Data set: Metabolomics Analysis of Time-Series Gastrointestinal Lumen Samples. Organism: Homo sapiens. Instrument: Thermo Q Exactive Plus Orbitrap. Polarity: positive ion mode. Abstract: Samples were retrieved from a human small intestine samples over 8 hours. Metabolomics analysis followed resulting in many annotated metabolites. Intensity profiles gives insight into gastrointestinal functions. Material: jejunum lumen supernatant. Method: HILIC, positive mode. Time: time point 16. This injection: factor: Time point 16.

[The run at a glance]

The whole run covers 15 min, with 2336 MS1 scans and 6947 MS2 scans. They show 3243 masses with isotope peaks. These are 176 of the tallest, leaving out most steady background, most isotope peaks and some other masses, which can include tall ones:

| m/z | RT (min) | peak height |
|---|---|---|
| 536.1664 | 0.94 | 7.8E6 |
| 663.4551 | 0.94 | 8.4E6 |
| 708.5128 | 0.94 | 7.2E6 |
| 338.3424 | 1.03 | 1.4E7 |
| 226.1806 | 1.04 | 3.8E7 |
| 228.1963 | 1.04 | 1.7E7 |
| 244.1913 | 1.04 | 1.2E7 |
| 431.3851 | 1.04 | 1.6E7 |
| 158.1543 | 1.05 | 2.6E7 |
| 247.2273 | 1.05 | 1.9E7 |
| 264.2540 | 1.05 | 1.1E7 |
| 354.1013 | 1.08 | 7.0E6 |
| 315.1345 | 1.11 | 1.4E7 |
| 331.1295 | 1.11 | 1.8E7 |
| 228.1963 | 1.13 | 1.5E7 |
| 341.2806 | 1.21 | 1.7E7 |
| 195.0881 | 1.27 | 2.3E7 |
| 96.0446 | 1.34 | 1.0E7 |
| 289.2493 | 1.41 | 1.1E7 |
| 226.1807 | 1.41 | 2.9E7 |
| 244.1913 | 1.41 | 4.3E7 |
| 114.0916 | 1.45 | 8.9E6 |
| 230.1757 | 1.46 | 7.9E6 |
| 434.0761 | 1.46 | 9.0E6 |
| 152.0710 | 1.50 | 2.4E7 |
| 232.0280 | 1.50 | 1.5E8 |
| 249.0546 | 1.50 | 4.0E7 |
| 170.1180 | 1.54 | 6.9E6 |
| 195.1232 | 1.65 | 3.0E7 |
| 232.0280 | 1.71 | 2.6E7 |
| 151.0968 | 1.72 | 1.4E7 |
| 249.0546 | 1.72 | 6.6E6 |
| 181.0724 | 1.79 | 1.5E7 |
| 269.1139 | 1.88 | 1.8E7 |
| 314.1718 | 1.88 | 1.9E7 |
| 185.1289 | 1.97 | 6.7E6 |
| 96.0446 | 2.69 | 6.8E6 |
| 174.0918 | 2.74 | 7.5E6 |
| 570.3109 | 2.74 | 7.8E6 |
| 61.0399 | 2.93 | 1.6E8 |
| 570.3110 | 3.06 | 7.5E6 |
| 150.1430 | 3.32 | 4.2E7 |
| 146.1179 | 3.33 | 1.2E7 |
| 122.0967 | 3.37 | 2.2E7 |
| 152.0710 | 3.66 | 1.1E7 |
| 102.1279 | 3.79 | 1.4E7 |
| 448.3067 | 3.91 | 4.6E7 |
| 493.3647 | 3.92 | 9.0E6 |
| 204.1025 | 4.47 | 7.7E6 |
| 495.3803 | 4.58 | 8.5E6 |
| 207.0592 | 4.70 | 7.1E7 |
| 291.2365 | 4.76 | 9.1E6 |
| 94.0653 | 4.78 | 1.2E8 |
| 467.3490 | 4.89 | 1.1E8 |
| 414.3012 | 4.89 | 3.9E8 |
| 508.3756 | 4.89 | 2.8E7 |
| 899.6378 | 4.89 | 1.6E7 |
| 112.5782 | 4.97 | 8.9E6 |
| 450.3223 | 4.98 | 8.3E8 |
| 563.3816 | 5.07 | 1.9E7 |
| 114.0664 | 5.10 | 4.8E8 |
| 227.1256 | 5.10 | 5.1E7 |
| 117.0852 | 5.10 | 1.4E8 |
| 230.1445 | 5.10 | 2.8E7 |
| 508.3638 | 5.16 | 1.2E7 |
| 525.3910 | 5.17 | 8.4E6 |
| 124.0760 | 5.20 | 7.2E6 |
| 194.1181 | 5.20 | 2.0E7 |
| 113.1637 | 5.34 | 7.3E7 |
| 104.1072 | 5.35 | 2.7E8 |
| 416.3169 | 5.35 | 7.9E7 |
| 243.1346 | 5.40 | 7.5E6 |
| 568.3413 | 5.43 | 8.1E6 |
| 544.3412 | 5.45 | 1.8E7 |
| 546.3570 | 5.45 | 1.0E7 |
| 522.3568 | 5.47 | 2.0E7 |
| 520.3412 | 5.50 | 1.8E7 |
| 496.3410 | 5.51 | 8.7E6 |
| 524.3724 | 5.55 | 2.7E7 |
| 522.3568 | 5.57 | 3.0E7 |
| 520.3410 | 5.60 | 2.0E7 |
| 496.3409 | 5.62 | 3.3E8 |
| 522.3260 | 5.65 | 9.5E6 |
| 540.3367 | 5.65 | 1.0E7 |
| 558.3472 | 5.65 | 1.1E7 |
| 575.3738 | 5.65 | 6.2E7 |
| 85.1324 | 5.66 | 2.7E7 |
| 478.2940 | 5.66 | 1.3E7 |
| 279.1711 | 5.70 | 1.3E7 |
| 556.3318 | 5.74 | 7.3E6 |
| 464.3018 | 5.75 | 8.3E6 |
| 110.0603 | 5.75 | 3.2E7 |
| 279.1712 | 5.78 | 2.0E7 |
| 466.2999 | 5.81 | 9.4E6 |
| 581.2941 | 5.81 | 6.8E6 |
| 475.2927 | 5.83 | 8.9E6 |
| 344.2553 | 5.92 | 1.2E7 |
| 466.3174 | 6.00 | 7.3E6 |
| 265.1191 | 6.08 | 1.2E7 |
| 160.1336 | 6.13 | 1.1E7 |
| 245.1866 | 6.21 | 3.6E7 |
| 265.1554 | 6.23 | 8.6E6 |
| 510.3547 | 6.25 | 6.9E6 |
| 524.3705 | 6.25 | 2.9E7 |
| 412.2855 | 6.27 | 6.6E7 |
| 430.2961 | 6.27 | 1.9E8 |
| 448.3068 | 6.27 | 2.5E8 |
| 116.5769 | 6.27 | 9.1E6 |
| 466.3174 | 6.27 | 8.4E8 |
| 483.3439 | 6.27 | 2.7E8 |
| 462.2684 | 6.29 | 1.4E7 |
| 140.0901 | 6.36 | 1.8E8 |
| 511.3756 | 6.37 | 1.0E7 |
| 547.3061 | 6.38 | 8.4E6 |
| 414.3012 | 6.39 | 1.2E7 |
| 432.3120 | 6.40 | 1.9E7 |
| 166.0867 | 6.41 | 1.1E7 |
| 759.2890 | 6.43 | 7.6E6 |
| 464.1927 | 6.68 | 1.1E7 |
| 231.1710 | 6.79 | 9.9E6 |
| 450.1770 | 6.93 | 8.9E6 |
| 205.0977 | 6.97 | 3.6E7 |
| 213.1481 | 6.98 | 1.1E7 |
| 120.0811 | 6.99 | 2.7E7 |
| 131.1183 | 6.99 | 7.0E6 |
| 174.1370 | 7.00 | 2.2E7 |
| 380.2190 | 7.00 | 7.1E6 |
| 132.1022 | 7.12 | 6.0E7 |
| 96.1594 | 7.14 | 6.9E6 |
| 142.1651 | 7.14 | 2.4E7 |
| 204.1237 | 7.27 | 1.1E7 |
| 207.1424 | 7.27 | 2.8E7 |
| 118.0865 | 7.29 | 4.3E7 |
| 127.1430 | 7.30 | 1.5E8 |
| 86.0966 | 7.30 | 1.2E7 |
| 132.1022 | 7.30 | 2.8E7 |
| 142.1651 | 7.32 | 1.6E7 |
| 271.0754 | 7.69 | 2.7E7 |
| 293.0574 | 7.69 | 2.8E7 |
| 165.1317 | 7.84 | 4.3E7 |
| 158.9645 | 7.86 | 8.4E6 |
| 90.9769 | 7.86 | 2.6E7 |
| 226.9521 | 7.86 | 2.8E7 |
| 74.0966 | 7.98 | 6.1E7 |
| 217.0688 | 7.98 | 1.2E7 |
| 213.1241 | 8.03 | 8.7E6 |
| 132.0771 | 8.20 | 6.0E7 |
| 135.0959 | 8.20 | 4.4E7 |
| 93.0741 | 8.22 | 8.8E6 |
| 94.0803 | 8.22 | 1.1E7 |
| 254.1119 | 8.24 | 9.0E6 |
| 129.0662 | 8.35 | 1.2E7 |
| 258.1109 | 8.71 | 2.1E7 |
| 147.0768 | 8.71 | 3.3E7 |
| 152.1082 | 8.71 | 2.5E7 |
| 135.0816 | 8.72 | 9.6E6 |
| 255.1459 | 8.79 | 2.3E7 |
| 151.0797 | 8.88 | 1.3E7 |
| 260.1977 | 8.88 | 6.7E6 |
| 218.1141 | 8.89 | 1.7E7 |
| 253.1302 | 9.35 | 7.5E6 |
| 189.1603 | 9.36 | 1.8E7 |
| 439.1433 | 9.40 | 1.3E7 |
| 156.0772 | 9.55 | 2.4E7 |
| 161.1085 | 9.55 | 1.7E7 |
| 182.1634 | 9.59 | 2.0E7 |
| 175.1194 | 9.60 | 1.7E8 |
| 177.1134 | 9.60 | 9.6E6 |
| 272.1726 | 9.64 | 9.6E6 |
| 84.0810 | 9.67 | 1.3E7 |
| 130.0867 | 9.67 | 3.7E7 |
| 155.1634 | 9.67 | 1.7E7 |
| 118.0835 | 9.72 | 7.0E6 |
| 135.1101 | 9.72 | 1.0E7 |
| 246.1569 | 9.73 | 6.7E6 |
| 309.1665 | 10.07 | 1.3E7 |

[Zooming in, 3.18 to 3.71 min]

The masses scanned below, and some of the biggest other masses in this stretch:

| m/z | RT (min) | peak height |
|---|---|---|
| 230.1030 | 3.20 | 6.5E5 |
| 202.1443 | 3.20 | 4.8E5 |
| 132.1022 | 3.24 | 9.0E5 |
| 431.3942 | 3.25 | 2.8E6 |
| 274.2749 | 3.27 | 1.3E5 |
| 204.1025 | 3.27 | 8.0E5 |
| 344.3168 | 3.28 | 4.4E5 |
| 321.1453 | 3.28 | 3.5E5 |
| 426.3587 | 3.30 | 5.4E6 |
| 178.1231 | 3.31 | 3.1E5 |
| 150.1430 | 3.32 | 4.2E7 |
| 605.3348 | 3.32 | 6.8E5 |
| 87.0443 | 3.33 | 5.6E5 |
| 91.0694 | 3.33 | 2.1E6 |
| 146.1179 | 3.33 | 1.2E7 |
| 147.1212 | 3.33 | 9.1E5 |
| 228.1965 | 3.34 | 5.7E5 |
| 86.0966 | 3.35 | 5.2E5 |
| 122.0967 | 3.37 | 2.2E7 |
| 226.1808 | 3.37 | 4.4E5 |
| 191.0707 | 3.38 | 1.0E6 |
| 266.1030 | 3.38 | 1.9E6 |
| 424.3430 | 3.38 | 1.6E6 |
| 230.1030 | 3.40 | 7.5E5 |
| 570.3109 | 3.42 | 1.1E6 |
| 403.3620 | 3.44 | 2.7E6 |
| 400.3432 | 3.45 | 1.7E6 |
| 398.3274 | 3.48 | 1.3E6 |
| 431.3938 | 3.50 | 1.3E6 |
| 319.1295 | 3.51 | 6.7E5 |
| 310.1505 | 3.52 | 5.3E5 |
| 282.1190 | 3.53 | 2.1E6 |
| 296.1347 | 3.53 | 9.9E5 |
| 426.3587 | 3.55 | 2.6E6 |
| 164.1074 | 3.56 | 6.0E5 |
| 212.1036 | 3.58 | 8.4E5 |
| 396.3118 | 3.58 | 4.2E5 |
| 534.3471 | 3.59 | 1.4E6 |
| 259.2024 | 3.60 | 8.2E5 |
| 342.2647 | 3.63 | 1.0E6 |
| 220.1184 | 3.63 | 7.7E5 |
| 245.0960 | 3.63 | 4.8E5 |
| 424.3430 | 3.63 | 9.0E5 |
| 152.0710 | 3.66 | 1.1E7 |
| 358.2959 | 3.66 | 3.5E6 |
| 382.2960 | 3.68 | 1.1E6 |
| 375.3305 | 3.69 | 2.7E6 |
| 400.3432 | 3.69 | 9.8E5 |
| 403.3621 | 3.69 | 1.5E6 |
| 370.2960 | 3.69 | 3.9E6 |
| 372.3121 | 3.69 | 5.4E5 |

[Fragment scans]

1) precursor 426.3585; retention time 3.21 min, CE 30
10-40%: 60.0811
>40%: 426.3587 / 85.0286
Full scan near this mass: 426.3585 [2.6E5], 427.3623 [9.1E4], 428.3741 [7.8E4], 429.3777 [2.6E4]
Fragments are those of a acylcarnitine. Mass fits CAR 18:1, C25H47NO4, as [M+H]+.
Peaks:
  426.3587 C25H48NO4+ precursor
  85.0286 C4H5O2+
  60.0811 C3H10N+

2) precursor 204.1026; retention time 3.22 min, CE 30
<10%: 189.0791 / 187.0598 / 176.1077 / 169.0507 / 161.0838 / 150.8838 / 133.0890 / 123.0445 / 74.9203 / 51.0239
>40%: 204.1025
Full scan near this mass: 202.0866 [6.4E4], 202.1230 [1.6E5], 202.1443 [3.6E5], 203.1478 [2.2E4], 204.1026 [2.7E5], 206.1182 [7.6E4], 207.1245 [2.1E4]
The ion is C12H14NO2+.
Peaks:
  204.1025 C12H14NO2+ precursor
  189.0791 C11H11NO2+•
  176.1077 C11H14NO+ (CO lost)
  161.0838 C10H11NO+•
  133.0890 C9H11N+•
  123.0445 C7H7O2+ (C5H7N lost)
  51.0239 C4H3+
Structure candidates for C12H13NO2 [M+H]+, most likely first:
  7-(Dimethylamino)-4-methylcoumarin, Cc1cc(=O)oc2cc(N(C)C)ccc12 (26%)
  none of these (74%)

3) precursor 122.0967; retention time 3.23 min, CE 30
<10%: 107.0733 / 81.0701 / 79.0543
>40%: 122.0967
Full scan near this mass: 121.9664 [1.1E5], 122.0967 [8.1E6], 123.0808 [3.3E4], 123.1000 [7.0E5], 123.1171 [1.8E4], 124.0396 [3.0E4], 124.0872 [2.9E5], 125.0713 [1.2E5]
The ion is C8H12N+.
Peaks:
  122.0967 C8H12N+ precursor
  107.0733 C7H9N+•
  81.0701 C6H9+ (C2H3N lost)
  79.0543 C6H7+ (C2H5N lost)

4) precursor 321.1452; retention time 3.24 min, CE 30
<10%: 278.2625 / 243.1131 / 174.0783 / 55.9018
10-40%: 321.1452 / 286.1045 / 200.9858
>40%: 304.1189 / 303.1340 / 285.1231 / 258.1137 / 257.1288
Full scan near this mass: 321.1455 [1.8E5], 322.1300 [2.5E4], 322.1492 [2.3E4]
The ion is C16H21N2O5+.
Peaks:
  321.1452 C16H21N2O5+ precursor
  304.1189 C16H18NO5+ (NH3 lost)
  303.1340 C16H19N2O4+ (H2O lost)
  285.1231 C16H17N2O3+ (2 H2O lost)
  258.1137 C15H16NO3+ (CH5NO2 lost)
  257.1288 C15H17N2O2+ (CH2O2 + H2O lost)
  243.1131 C14H15N2O2+ (C2H6O3 lost)

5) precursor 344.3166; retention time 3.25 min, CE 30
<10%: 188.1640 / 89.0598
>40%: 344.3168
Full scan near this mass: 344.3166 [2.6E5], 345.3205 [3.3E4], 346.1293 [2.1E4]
The ion is C20H42NO3+. This scan alone may not settle the call.

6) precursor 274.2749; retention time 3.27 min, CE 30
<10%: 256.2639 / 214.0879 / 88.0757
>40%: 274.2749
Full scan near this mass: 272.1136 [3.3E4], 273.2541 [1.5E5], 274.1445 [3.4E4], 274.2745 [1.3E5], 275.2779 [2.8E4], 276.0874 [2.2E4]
The ion is C16H36NO2+.
Peaks:
  274.2749 C16H36NO2+ precursor
  256.2639 C16H34NO+ (H2O lost)
  88.0757 C4H10NO+

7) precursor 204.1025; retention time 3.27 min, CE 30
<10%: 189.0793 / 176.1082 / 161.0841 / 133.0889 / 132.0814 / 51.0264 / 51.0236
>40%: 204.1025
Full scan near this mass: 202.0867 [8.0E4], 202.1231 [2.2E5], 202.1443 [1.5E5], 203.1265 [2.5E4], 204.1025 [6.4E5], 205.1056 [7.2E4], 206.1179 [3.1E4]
The ion is C12H14NO2+.
Peaks:
  204.1025 C12H14NO2+ precursor
  189.0793 C11H11NO2+•
  176.1082 C11H14NO+ (CO lost)
  161.0841 C10H11NO+•
  132.0814 C9H10N+ (C3H4O2 lost)
  51.0236 C4H3+
Structure candidates for C12H13NO2 [M+H]+, most likely first:
  7-(Dimethylamino)-4-methylcoumarin, Cc1cc(=O)oc2cc(N(C)C)ccc12 (38%)
  none of these (62%)

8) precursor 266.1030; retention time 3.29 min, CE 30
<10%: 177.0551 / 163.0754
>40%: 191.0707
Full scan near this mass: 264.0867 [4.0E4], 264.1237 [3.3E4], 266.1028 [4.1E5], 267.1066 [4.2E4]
The ion is C13H16NO5+.
Peaks:
  191.0707 C11H11O3+ (C2H5NO2 lost)
  177.0551 C10H9O3+ (C3H7NO2 lost)
  163.0754 C10H11O2+

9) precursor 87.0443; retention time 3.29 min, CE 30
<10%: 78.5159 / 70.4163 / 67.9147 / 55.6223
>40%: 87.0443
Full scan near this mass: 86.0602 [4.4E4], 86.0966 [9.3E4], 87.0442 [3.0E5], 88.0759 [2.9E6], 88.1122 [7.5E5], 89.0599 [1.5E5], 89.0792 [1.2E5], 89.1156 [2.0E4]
The ion is C4H7O2+. Possibly formed in the source.

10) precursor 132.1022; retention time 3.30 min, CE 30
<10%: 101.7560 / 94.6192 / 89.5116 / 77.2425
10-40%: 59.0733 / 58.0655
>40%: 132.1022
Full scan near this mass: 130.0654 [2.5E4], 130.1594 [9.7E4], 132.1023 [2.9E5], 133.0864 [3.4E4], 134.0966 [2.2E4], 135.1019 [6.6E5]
The ion is C6H14NO2+.
Peaks:
  132.1022 C6H14NO2+ precursor
  58.0655 C3H8N+ (C3H6O2 lost)

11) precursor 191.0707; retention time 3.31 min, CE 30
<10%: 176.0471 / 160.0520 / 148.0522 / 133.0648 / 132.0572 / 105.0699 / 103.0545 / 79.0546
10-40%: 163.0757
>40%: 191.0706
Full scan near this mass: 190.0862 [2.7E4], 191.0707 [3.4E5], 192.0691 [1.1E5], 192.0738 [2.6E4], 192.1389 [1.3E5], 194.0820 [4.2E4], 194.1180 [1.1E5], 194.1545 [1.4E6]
Comes out with scan 8, whose fragments include this mass, so it may be a piece formed before the scan. Without that clue: The ion is C11H11O3+. Class: Cinnamic acids and derivatives.
Peaks:
  191.0706 C11H11O3+ precursor
  176.0471 C10H8O3+•
  163.0757 C10H11O2+ (CO lost)
  160.0520 C10H8O2+•
  148.0522 C9H8O2+•
  133.0648 C9H9O+ (C2H2O2 lost)
  105.0699 C8H9+ (C3H2O3 lost)

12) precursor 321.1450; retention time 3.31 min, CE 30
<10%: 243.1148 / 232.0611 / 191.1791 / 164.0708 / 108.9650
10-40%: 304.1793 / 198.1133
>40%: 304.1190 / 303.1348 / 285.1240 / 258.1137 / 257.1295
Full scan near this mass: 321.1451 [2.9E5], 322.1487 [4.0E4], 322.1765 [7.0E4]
The ion is C16H21N2O5+.
Peaks:
  304.1190 C16H18NO5+ (NH3 lost)
  303.1348 C16H19N2O4+ (H2O lost)
  285.1240 C16H17N2O3+ (2 H2O lost)
  258.1137 C15H16NO3+ (CH5NO2 lost)
  257.1295 C15H17N2O2+ (CH2O2 + H2O lost)
  232.0611 C12H10NO4+ (C4H11NO lost)
  198.1133 C10H16NO3+
  164.0708 C9H10NO2+

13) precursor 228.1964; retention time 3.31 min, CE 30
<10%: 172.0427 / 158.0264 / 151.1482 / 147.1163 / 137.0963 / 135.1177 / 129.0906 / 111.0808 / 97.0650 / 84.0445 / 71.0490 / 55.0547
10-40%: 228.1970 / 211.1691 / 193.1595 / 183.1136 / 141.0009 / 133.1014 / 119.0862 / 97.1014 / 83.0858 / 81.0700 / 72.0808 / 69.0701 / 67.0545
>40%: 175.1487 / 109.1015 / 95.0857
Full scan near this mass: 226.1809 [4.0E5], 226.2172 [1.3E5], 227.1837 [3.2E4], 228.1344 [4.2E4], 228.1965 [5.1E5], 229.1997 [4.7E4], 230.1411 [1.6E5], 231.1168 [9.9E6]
The ion is C13H26NO2+. Class: Fatty Acyls.
Peaks:
  228.1970 C13H26NO2+ precursor
  211.1691 C13H23O2+ (NH3 lost)
  193.1595 C13H21O+ (H2O + NH3 lost)
  175.1487 C13H19+ (2 H2O + NH3 lost)
  151.1482 C11H19+ (C2H7NO2 lost)
  147.1163 C11H15+
  135.1177 C10H15+
  133.1014 C10H13+
  129.0906 C7H13O2+ (C6H13N lost)
  119.0862 C9H11+
  111.0808 C7H11O+
  109.1015 C8H13+
  97.1014 C7H13+
  97.0650 C6H9O+
  95.0857 C7H11+
  84.0445 C4H6NO+
  83.0858 C6H11+
  81.0700 C6H9+
  72.0808 C4H10N+
  71.0490 C4H7O+
  69.0701 C5H9+
  67.0545 C5H7+
  55.0547 C4H7+

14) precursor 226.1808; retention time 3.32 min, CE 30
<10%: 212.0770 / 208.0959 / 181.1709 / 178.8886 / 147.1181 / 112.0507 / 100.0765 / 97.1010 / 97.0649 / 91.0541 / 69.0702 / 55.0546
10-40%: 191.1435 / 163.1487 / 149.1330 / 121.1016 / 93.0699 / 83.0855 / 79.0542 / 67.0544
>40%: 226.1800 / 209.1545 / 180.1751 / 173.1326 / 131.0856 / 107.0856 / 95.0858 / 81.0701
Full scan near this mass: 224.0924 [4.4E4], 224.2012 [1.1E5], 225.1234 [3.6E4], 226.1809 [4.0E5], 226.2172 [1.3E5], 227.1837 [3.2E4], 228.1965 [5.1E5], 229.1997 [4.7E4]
The ion is C13H24NO2+.
Peaks:
  226.1800 C13H24NO2+ precursor
  209.1545 C13H21O2+ (NH3 lost)
  191.1435 C13H19O+ (H2O + NH3 lost)
  180.1751 C12H22N+ (CH2O2 lost)
  173.1326 C13H17+ (2 H2O + NH3 lost)
  163.1487 C12H19+ (CH5NO2 lost)
  149.1330 C11H17+ (C2H7NO2 lost)
  147.1181 C11H15+
  131.0856 C10H11+
  121.1016 C9H13+
  107.0856 C8H11+
  100.0765 C5H10NO+
  97.1010 C7H13+
  97.0649 C6H9O+
  95.0858 C7H11+
  93.0699 C7H9+
  91.0541 C7H7+
  83.0855 C6H11+
  81.0701 C6H9+
  79.0542 C6H7+
  69.0702 C5H9+
  67.0544 C5H7+
  55.0546 C4H7+

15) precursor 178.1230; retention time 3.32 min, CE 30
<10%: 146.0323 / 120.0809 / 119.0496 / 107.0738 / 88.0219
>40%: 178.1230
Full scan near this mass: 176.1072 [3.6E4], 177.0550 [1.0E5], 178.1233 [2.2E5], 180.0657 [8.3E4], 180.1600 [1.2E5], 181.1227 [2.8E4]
The ion is C11H16NO+.
Peaks:
  178.1230 C11H16NO+ precursor
  120.0809 C8H10N+ (C3H6O lost)
  119.0496 C8H7O+ (C3H9N lost)
  107.0738 C7H9N+•
Structure candidates for C11H15NO [M+H]+, most likely first:
  4-anilinopentan-2-one, CC(=O)CC(C)Nc1ccccc1 (12%)
  none of these (88%)

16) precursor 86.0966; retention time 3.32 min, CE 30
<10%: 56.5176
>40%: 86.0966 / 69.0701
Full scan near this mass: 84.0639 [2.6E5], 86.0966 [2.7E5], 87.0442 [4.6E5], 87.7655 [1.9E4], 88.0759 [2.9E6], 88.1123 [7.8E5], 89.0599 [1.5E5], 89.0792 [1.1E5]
The ion is C5H12N+. This scan alone may not settle the call.
Peaks:
  86.0966 C5H12N+ precursor
  69.0701 C5H9+ (NH3 lost)

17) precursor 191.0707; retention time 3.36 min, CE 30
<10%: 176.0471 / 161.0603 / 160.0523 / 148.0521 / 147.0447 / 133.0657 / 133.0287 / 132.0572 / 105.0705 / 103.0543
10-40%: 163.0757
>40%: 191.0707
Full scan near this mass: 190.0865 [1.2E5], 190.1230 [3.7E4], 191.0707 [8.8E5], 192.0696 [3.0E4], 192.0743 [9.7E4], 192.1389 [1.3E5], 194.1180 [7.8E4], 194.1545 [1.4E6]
Elutes with scan 8, whose fragments include this mass, so it may be a piece broken off in the ion source. Without that clue: The ion is C11H11O3+. Class: Cinnamic acids and derivatives.
Peaks:
  191.0707 C11H11O3+ precursor
  176.0471 C10H8O3+•
  163.0757 C10H11O2+ (CO lost)
  160.0523 C10H8O2+•
  148.0521 C9H8O2+•
  133.0657 C9H9O+ (C2H2O2 lost)
  105.0705 C8H9+ (C3H2O3 lost)
  103.0543 C8H7+ (C3H4O3 lost)

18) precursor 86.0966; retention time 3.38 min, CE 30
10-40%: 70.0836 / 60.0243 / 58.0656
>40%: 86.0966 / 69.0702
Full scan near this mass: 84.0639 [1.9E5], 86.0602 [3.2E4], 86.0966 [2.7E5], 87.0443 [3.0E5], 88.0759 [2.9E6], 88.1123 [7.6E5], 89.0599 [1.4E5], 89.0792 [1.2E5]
The ion is C5H12N+. Possibly formed in the source.
Peaks:
  86.0966 C5H12N+ precursor
  69.0702 C5H9+ (NH3 lost)
  58.0656 C3H8N+ (C2H4 lost)

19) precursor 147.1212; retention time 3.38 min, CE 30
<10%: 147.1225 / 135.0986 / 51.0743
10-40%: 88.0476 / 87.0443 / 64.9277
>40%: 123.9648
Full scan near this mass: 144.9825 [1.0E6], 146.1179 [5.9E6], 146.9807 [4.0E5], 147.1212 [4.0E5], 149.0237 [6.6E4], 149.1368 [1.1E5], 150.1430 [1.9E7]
The ion is C7H16NO2+. What was isolated is the M+1 isotope of that ion. The spectrum may be mixed.

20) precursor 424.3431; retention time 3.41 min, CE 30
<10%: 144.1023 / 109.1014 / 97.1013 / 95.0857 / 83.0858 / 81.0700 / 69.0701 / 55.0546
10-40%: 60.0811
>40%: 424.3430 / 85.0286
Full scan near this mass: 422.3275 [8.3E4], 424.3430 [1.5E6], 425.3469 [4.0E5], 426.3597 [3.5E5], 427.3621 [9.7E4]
The ion is C25H46NO4+. Class: Fatty Acyls.
Peaks:
  424.3430 C25H46NO4+ precursor
  144.1023 C7H14NO2+
  85.0286 C4H5O2+
  83.0858 C6H11+
  69.0701 C5H9+
  60.0811 C3H10N+
  55.0546 C4H7+

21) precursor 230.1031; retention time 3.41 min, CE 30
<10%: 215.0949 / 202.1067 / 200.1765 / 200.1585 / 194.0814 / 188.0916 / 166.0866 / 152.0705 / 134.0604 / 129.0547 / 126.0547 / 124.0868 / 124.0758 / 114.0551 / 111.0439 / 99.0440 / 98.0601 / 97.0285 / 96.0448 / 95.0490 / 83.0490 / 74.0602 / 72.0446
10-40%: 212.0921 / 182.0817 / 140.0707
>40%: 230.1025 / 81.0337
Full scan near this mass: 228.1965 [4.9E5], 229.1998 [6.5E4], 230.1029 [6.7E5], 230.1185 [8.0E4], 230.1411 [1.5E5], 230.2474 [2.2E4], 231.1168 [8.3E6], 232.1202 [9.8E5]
Tentative composition C10H16NO5+.
Peaks:
  230.1025 C10H16NO5+ precursor
  212.0921 C10H14NO4+ (H2O lost)
  194.0814 C10H12NO3+ (2 H2O lost)
  182.0817 C9H12NO3+ (CH4O2 lost)
  166.0866 C9H12NO2+ (CH2O2 + H2O lost)
  152.0705 C8H10NO2+ (C2H6O3 lost)
  140.0707 C7H10NO2+ (C3H6O3 lost)
  129.0547 C6H9O3+
  124.0758 C7H10NO+
  111.0439 C6H7O2+
  98.0601 C5H8NO+
  96.0448 C5H6NO+
  81.0337 C5H5O+
  74.0602 C3H8NO+
Structure candidates for C10H17NO6 [M+H-H2O]+, most likely first:
  C=CC(=O)N(C)C1C(O)OC(CO)C(O)C1O (10%)
  CC(=O)N(C(C)=O)C1COC(CO)C(O)C1O (in silico) (5%)
  none of these (85%)

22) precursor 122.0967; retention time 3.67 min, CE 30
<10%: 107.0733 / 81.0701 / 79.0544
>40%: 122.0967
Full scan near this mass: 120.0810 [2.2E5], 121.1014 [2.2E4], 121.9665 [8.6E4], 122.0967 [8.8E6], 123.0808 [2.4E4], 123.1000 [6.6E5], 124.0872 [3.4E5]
The ion is C8H12N+.
Peaks:
  122.0967 C8H12N+ precursor
  107.0733 C7H9N+•
  81.0701 C6H9+ (C2H3N lost)
  79.0544 C6H7+ (C2H5N lost)

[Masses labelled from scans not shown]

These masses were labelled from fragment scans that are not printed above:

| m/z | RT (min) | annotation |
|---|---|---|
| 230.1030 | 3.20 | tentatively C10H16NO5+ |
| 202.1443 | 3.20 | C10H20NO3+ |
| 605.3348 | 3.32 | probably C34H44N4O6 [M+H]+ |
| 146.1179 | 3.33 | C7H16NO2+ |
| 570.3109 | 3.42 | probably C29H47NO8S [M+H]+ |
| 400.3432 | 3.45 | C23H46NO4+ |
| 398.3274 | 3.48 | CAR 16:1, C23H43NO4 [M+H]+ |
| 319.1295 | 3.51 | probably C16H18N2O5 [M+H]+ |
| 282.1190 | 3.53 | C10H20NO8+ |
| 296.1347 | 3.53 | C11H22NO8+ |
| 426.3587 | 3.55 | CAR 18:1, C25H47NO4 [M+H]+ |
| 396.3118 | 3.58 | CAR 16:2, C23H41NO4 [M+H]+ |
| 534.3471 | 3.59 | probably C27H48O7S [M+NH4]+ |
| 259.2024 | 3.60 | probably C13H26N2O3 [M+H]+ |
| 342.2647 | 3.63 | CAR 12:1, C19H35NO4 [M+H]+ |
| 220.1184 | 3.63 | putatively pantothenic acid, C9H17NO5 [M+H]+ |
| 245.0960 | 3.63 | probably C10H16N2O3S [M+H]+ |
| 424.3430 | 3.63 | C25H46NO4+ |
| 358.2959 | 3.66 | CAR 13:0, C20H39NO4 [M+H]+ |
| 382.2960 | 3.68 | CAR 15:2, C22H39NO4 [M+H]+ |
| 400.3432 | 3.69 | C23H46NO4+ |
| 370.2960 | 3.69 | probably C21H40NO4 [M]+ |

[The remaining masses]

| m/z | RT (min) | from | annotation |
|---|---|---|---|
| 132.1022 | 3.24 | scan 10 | C6H14NO2+ |
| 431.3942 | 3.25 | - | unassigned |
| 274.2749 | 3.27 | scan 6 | C16H36NO2+ |
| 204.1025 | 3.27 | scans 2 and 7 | C12H14NO2+ |
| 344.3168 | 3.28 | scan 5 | probably C20H42NO3+ |
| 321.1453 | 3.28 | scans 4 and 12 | C16H21N2O5+ |
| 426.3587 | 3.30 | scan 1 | CAR 18:1, C25H47NO4 [M+H]+ |
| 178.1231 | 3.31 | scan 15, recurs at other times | C11H16NO+ (perhaps background, or a peak's tail) |
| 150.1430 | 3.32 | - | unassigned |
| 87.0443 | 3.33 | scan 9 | probably C4H7O2+ |
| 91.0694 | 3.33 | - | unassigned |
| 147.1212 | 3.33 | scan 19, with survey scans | probably an isotope peak of 146.1179 |
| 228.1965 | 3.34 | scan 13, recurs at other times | C13H26NO2+ (perhaps background, or a peak's tail) |
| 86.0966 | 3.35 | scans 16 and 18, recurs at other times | probably C5H12N+ (perhaps background, or a peak's tail) |
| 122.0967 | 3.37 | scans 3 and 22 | C8H12N+ |
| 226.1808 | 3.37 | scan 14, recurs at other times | C13H24NO2+ (perhaps background, or a peak's tail) |
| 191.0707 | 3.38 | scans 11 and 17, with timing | C11H11O3+, probably an in-source fragment of the molecule that gives 266.1030 (C13H16NO5+) |
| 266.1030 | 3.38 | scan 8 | C13H16NO5+ |
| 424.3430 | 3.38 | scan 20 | C25H46NO4+ |
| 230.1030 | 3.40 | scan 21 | tentatively C10H16NO5+ |
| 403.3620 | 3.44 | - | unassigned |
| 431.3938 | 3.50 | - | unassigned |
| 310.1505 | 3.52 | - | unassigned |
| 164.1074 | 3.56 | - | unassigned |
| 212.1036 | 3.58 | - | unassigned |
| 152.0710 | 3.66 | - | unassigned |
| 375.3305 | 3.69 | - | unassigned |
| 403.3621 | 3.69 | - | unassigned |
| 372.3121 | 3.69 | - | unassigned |